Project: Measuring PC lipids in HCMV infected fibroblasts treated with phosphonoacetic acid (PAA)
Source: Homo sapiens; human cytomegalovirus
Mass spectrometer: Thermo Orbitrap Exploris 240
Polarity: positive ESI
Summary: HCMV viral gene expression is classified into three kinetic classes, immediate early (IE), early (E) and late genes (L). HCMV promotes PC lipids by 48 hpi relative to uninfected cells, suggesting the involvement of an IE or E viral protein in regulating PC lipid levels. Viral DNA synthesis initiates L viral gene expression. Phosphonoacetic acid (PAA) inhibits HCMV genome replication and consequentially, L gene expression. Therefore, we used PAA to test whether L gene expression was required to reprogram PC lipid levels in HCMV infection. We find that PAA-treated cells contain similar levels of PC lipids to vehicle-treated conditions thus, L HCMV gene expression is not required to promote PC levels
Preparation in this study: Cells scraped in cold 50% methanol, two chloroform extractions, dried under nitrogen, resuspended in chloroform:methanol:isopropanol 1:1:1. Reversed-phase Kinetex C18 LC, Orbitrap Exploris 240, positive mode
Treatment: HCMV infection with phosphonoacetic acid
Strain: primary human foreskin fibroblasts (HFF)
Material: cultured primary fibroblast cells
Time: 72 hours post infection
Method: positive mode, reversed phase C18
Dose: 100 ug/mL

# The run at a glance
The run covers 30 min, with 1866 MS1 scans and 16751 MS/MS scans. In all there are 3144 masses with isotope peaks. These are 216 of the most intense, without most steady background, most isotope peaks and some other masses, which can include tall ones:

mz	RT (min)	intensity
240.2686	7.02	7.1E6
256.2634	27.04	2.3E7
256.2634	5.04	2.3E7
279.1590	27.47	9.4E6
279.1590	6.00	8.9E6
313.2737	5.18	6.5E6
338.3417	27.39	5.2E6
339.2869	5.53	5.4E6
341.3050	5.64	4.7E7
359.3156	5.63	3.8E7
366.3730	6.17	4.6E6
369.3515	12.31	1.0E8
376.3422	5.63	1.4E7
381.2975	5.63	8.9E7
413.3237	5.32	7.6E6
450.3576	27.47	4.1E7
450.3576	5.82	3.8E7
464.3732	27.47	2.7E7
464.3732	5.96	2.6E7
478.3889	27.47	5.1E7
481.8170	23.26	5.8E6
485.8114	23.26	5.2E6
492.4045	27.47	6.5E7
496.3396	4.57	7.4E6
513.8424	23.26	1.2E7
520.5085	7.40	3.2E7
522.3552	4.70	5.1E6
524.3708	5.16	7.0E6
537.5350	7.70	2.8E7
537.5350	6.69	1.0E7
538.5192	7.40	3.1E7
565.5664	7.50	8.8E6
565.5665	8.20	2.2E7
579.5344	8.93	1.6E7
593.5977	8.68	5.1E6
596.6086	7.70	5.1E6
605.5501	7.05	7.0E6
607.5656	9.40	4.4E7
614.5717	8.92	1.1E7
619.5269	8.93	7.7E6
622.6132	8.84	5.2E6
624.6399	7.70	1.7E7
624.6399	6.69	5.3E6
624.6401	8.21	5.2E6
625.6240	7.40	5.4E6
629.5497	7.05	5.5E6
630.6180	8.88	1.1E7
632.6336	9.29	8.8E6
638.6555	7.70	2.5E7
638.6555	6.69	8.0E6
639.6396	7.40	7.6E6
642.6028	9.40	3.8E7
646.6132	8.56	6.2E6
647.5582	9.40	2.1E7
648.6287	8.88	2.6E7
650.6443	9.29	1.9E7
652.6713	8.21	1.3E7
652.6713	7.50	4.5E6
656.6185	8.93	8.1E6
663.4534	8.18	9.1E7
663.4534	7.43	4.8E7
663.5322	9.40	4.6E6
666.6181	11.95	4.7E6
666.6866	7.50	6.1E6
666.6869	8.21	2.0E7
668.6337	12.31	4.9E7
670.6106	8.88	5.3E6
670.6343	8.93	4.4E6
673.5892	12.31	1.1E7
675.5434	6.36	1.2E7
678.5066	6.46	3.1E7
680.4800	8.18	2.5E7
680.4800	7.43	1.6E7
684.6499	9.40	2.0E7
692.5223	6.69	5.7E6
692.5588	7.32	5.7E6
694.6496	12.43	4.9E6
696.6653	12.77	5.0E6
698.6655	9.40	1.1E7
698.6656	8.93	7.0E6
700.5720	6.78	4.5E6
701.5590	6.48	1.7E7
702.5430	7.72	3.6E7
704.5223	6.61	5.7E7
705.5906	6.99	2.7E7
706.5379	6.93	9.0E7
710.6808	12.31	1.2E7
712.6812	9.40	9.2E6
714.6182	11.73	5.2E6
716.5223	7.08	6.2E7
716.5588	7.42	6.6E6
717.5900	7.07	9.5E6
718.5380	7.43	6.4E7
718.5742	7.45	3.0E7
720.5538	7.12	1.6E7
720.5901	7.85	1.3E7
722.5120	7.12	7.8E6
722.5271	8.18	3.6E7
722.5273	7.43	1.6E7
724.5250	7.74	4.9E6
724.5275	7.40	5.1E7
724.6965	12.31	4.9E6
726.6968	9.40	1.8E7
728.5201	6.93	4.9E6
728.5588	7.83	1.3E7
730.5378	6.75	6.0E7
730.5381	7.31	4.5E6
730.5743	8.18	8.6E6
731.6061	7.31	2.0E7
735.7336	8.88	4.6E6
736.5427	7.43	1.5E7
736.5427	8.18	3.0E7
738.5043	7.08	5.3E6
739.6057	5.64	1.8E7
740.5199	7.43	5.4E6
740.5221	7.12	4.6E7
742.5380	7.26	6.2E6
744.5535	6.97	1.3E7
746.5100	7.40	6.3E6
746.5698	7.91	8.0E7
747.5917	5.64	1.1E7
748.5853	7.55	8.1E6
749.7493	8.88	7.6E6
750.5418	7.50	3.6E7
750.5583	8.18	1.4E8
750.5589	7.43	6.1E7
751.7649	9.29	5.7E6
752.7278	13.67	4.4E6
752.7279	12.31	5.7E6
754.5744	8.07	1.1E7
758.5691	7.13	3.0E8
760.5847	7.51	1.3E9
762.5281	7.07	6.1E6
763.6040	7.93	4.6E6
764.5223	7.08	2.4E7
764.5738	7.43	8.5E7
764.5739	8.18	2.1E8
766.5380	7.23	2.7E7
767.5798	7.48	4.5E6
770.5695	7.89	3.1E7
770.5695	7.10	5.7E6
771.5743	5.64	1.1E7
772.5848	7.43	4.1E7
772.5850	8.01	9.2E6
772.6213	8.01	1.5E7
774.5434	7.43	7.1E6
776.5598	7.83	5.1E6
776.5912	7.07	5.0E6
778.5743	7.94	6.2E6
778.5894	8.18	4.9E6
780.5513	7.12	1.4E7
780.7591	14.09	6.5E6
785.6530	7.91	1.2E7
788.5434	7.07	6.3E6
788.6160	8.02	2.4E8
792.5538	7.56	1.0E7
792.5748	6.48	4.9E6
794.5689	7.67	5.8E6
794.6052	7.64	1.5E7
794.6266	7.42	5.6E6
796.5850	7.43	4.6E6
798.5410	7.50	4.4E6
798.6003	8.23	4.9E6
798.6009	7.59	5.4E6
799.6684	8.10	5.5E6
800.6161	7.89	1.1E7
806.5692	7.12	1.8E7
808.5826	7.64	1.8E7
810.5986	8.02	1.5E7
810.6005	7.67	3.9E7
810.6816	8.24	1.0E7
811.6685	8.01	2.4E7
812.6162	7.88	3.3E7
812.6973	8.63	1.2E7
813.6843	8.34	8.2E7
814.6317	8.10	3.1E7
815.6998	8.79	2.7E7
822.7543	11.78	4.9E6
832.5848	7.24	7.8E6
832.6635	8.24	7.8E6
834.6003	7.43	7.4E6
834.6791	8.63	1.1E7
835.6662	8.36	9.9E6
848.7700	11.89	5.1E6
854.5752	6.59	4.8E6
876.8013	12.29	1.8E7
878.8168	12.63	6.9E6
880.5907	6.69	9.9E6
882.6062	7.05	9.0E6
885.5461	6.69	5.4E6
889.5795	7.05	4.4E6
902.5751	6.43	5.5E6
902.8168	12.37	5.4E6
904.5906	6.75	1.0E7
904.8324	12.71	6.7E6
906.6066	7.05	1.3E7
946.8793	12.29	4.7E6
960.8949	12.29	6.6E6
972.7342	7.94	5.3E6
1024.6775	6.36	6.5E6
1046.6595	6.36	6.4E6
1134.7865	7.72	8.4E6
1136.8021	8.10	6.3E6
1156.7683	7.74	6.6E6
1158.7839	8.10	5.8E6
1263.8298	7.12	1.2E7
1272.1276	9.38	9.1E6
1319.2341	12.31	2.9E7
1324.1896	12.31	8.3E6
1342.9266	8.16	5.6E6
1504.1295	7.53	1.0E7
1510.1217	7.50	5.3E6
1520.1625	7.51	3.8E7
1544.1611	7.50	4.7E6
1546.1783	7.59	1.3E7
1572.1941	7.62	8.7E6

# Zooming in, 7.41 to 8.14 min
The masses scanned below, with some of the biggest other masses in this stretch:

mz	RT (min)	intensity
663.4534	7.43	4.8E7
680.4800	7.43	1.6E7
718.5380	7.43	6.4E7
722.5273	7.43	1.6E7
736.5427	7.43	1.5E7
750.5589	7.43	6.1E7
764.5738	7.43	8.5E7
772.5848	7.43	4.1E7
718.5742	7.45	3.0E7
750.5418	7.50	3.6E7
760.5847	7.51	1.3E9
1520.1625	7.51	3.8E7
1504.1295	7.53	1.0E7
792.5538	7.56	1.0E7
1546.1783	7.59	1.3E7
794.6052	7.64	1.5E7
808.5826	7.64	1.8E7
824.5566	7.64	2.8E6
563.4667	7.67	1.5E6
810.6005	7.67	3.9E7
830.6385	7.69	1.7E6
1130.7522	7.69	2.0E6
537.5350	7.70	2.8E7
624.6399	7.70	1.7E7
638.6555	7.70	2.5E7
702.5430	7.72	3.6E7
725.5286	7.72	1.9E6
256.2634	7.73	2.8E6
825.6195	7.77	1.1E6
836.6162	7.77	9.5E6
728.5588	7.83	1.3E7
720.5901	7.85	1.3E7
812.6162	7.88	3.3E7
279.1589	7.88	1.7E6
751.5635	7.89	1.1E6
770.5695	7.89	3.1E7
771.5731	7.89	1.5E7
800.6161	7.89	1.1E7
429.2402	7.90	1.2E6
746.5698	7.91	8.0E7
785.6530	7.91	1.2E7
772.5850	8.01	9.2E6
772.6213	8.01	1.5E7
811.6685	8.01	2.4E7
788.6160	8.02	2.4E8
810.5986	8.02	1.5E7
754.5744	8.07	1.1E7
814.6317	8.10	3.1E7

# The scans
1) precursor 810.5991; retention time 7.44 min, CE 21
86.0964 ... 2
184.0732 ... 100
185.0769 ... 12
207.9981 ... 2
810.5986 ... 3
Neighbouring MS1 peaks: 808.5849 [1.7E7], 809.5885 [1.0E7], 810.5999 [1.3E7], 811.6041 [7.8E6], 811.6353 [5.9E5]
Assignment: Ion C46H85NO8P+, likely [M+H]+ of C46H84NO8P; structure open. Class: Glycerophospholipids.
Peaks:
- 184.0732 C5H15NO4P+
- 810.5986 precursor

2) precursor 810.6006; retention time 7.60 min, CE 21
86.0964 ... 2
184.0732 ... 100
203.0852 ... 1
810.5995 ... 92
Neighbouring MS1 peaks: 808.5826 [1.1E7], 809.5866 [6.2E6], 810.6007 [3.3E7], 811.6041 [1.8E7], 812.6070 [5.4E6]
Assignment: Ion C46H85NO8P+, likely [M+H]+ of C46H84NO8P; structure open. Class: Glycerophospholipids.
Peaks:
- 184.0732 C5H15NO4P+
- 810.5995 precursor

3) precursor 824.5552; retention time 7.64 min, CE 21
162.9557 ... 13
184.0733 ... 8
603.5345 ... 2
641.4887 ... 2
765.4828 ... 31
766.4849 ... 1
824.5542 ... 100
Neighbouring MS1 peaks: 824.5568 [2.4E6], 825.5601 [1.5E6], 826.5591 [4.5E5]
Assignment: Probably PC 36:2, C44H84NO8P, as [M+K]+. Another ion of the same compound would help confirm this.
Peaks:
- 162.9557 C2H5KO4P+
- 603.5345 C39H71O4+
- 765.4828 C41H75KO8P+ loss of C3H9N
- 824.5542 precursor

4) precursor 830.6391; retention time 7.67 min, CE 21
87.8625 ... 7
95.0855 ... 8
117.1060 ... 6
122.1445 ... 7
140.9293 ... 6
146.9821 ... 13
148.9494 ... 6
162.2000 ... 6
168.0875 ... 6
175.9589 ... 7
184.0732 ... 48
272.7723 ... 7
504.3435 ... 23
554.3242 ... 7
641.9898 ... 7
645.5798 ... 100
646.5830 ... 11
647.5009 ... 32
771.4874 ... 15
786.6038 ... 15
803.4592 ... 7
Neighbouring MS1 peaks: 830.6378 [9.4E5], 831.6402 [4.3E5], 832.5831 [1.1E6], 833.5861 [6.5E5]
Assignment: Unassigned.

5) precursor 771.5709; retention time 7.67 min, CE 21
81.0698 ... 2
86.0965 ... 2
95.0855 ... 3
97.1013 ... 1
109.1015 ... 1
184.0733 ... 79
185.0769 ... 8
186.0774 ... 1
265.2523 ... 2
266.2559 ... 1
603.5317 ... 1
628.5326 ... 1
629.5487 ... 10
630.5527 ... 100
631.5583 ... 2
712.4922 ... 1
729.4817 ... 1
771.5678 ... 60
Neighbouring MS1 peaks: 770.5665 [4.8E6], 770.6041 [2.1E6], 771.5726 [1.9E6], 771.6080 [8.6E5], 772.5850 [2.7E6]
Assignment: The ion is C43H81NO8P+. The selected precursor is its M+1 isotope peak.

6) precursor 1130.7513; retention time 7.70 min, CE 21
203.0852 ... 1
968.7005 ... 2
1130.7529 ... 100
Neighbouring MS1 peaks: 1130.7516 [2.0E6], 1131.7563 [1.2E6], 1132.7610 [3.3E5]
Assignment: [M+Na]+ of C58H109NO18; a weak lead is CCCCCCCCCCC=CC(O)C(COC1OC(CO)C(OC2OC(CO)C(OC3OC(CO)C(O)C(O)C3O)C(O)C2O)C(O)C1O)NC(=O)CCCCCCCCCCCCCCCCCCCCCCCC or something close to it. Class: Sphingolipids. Another ion of the same compound would help confirm this.
Peaks:
- 203.0852 C16H11+
- 968.7005 C52H99NNaO13+
- 1130.7529 precursor

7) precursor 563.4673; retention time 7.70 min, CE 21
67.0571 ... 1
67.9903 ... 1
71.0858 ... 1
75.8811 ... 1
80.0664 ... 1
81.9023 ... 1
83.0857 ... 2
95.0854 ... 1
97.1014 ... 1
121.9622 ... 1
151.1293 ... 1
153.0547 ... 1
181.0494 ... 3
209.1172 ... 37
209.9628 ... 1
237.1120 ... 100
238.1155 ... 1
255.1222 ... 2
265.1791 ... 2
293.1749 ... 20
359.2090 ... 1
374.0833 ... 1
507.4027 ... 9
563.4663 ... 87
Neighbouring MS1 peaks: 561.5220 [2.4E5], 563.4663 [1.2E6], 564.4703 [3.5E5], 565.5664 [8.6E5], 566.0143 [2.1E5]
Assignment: Best ion formula, uncertain: C35H63O5+.
Peaks:
- 209.1172 C12H17O3+
- 237.1120 C13H17O4+
- 293.1749 C17H25O4+
- 563.4663 precursor

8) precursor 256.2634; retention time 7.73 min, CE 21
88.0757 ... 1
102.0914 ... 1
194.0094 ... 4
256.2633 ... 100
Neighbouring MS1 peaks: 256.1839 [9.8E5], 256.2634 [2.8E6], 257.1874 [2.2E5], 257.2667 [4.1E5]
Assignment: Best ion formula, uncertain: C16H34NO+.

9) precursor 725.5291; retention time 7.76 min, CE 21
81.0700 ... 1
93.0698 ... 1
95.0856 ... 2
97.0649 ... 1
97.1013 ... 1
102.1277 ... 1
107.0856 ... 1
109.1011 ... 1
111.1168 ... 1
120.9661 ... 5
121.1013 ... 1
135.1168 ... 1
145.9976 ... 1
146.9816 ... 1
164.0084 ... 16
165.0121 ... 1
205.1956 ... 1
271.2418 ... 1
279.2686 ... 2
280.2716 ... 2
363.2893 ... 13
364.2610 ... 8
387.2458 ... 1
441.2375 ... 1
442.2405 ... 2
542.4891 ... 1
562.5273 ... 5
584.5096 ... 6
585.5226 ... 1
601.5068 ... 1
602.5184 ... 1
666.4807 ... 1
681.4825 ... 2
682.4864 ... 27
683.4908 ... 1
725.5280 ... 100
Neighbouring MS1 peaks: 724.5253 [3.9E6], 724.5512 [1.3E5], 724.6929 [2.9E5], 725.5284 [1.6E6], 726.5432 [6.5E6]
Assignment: The ion is C39H76NNaO7P+. The selected precursor is its M+1 isotope peak.

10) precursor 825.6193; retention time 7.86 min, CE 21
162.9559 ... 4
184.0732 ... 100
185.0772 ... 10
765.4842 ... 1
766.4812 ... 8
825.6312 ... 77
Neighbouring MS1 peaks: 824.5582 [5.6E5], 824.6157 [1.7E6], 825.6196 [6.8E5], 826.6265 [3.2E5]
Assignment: Best ion formula, uncertain: C47H87NO8P+.

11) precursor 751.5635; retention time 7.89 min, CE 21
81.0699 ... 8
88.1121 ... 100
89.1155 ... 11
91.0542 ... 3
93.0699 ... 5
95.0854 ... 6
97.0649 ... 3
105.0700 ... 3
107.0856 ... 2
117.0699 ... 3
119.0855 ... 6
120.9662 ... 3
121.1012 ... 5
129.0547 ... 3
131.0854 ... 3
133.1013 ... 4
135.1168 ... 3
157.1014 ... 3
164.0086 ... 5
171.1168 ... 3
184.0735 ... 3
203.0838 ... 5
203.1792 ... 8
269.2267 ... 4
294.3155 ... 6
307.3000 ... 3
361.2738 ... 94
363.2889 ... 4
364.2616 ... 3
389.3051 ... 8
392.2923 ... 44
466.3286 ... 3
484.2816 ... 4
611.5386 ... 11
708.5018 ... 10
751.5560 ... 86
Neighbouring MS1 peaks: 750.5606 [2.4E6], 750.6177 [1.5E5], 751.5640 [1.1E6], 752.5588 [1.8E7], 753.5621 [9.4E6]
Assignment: Unknown.

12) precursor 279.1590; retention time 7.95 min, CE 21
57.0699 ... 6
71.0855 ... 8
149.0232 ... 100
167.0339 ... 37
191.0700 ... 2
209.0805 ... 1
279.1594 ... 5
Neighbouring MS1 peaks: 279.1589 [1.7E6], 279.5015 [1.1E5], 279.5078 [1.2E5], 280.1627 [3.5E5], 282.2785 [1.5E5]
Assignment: [M+H]+ of C16H22O4; best candidate, uncertain: MEHP, CCCCC(CC)COC(=O)c1ccccc1C(=O)O. Class: Benzene and substituted derivatives.
Peaks:
- 57.0699 C4H9+
- 71.0855 C5H11+
- 149.0232 C8H5O3+
- 167.0339 C8H7O4+
- 279.1594 precursor
Structure candidates for C16H22O4 [M+H]+, most likely first:
- MEHP, CCCCC(CC)COC(=O)c1ccccc1C(=O)O 0.67
- Octyl hydrogen phthalate, CCCCCCCCOC(=O)c1ccccc1C(=O)O 0.04
- none of these 0.29

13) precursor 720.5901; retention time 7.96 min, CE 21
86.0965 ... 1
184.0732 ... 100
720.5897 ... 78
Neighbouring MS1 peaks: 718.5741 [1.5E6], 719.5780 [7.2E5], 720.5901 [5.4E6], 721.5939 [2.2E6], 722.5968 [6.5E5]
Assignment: Ion C40H83NO7P+, likely [M+H]+ of C40H82NO7P; structure open. Class: Glycerophospholipids.
Peaks:
- 184.0732 C5H15NO4P+
- 720.5897 precursor

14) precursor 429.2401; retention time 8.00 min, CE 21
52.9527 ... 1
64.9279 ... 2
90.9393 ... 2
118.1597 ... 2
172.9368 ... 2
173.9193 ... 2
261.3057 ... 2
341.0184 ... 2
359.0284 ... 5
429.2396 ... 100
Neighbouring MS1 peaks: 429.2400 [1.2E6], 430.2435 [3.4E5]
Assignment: Likely siloxane background ion. A better scan would help confirm this.

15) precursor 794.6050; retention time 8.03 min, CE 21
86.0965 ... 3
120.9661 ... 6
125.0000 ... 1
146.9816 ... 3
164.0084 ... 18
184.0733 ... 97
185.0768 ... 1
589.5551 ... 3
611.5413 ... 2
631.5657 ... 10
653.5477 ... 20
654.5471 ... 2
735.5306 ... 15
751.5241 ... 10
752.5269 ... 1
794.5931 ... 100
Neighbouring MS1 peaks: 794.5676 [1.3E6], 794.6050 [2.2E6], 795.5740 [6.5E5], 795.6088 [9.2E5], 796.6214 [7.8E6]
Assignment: Best ion formula, uncertain: C44H86NNaO7P+. Class: Glycerophospholipids. Another ion of the same compound would help confirm this.
Peaks:
- 164.0084 C2H8NNaO4P+
- 631.5657 C41H75O4+
- 735.5306 C41H77NaO7P+ loss of C3H9N

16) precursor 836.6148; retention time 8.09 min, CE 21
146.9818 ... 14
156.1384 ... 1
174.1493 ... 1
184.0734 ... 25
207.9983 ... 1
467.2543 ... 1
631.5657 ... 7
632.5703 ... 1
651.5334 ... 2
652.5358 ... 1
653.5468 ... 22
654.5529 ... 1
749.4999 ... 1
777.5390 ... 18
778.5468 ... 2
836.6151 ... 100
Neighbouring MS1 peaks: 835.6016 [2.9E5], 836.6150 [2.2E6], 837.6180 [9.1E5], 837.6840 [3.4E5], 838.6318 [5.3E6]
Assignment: Probably PC 40:5, C48H86NO8P, as [M+H]+.
Peaks:
- 184.0734 C5H15NO4P+
- 631.5657 C41H75O4+
- 653.5468 C36H78O7P+
- 836.6151 precursor

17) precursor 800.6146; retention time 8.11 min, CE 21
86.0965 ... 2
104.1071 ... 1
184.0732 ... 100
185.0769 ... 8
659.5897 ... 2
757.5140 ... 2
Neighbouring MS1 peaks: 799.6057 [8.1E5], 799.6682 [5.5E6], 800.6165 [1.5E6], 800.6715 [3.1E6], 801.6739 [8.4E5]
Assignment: Ion C45H87NO8P+, likely [M+H]+ of C45H86NO8P; structure open. Class: Glycerophospholipids.
Peaks:
- 184.0732 C5H15NO4P+

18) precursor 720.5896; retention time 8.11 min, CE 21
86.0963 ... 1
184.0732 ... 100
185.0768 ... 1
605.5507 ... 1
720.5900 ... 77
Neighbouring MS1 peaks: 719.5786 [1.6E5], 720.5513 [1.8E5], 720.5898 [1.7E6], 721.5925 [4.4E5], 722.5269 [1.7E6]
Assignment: Probably PC O-32:0, C40H82NO7P, as [M+H]+.
Peaks:
- 184.0732 C5H15NO4P+
- 720.5900 precursor

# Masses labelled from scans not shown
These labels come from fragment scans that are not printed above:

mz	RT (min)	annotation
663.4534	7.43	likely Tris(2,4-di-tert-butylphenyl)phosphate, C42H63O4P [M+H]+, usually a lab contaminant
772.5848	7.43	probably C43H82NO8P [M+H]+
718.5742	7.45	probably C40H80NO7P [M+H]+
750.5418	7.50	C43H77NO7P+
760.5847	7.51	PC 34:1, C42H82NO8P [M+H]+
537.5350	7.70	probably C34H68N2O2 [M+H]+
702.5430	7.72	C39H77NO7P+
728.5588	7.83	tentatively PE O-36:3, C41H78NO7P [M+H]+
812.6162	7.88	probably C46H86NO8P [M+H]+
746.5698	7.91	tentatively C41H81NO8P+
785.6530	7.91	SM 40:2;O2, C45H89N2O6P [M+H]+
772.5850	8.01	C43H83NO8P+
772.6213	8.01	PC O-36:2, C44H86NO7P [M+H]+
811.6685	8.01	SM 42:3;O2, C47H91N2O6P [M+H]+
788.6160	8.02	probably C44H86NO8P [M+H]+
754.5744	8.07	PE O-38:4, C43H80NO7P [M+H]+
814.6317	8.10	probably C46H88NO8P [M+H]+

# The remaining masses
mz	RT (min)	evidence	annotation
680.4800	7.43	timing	probably [M+NH4]+ of the molecule that gives 663.4534 (likely Tris(2,4-di-tert-butylphenyl)phosphate), usually a lab contaminant
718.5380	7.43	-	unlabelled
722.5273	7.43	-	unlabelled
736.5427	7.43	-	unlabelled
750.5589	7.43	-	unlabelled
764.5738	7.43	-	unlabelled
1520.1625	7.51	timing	probably [2M+H]+ of the molecule that gives 760.5847 (PC 34:1)
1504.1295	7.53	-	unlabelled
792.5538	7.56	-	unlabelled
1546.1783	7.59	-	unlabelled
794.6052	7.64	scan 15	tentatively C44H86NNaO7P+
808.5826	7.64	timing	probably [M+Na]+ of the molecule that gives 824.5566 (likely PC 36:2)
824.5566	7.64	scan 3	likely PC 36:2, C44H84NO8P [M+K]+
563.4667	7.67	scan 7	tentatively C35H63O5+
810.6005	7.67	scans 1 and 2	probably C46H84NO8P [M+H]+
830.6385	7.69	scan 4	unlabelled
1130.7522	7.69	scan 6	tentatively CCCCCCCCCCC=CC(O)C(COC1OC(CO)C(OC2OC(CO)C(OC3OC(CO)C(O)C(O)C3O)C(O)C2O)C(O)C1O)NC(=O)CCCCCCCCCCCCCCCCCCCCCCCC or an isomer, C58H109NO18 [M+Na]+
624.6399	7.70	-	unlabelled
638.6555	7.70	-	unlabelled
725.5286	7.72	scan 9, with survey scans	probably an isotope peak of 724.5250
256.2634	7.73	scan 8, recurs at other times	tentatively C16H34NO+ (perhaps background, or a peak's tail)
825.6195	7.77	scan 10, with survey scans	probably an isotope peak of 824.6157
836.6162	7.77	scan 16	likely PC 40:5, C48H86NO8P [M+H]+
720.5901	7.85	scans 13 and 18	likely PC O-32:0, C40H82NO7P [M+H]+
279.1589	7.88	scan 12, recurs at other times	tentatively MEHP, C16H22O4 [M+H]+, usually a lab contaminant (perhaps background, or a peak's tail)
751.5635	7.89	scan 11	unlabelled
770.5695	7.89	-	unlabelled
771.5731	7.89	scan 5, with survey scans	probably an isotope peak of 770.5695
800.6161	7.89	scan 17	probably C45H86NO8P [M+H]+
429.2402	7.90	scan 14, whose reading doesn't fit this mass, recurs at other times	unlabelled (perhaps background, or a peak's tail)
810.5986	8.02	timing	probably [M+Na]+ of the molecule that gives 788.6160 (C44H86NO8P)

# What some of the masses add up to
- At 7.43 min, 2 masses probably come from one molecule, likely Tris(2,4-di-tert-butylphenyl)phosphate (C42H63O4P), usually a lab contaminant: 663.4534 [M+H]+ and 680.4800 [M+NH4]+.
- At 7.51 min, 2 masses probably come from one molecule, PC 34:1 (C42H82NO8P): 760.5847 [M+H]+ and 1520.1625 [2M+H]+.
- At 7.64 min, 2 masses probably come from one molecule, likely PC 36:2 (C44H84NO8P): 824.5566 [M+K]+ and 808.5826 [M+Na]+.
- At 8.02 min, 2 masses probably come from one molecule, C44H86NO8P: 788.6160 [M+H]+ and 810.5986 [M+Na]+.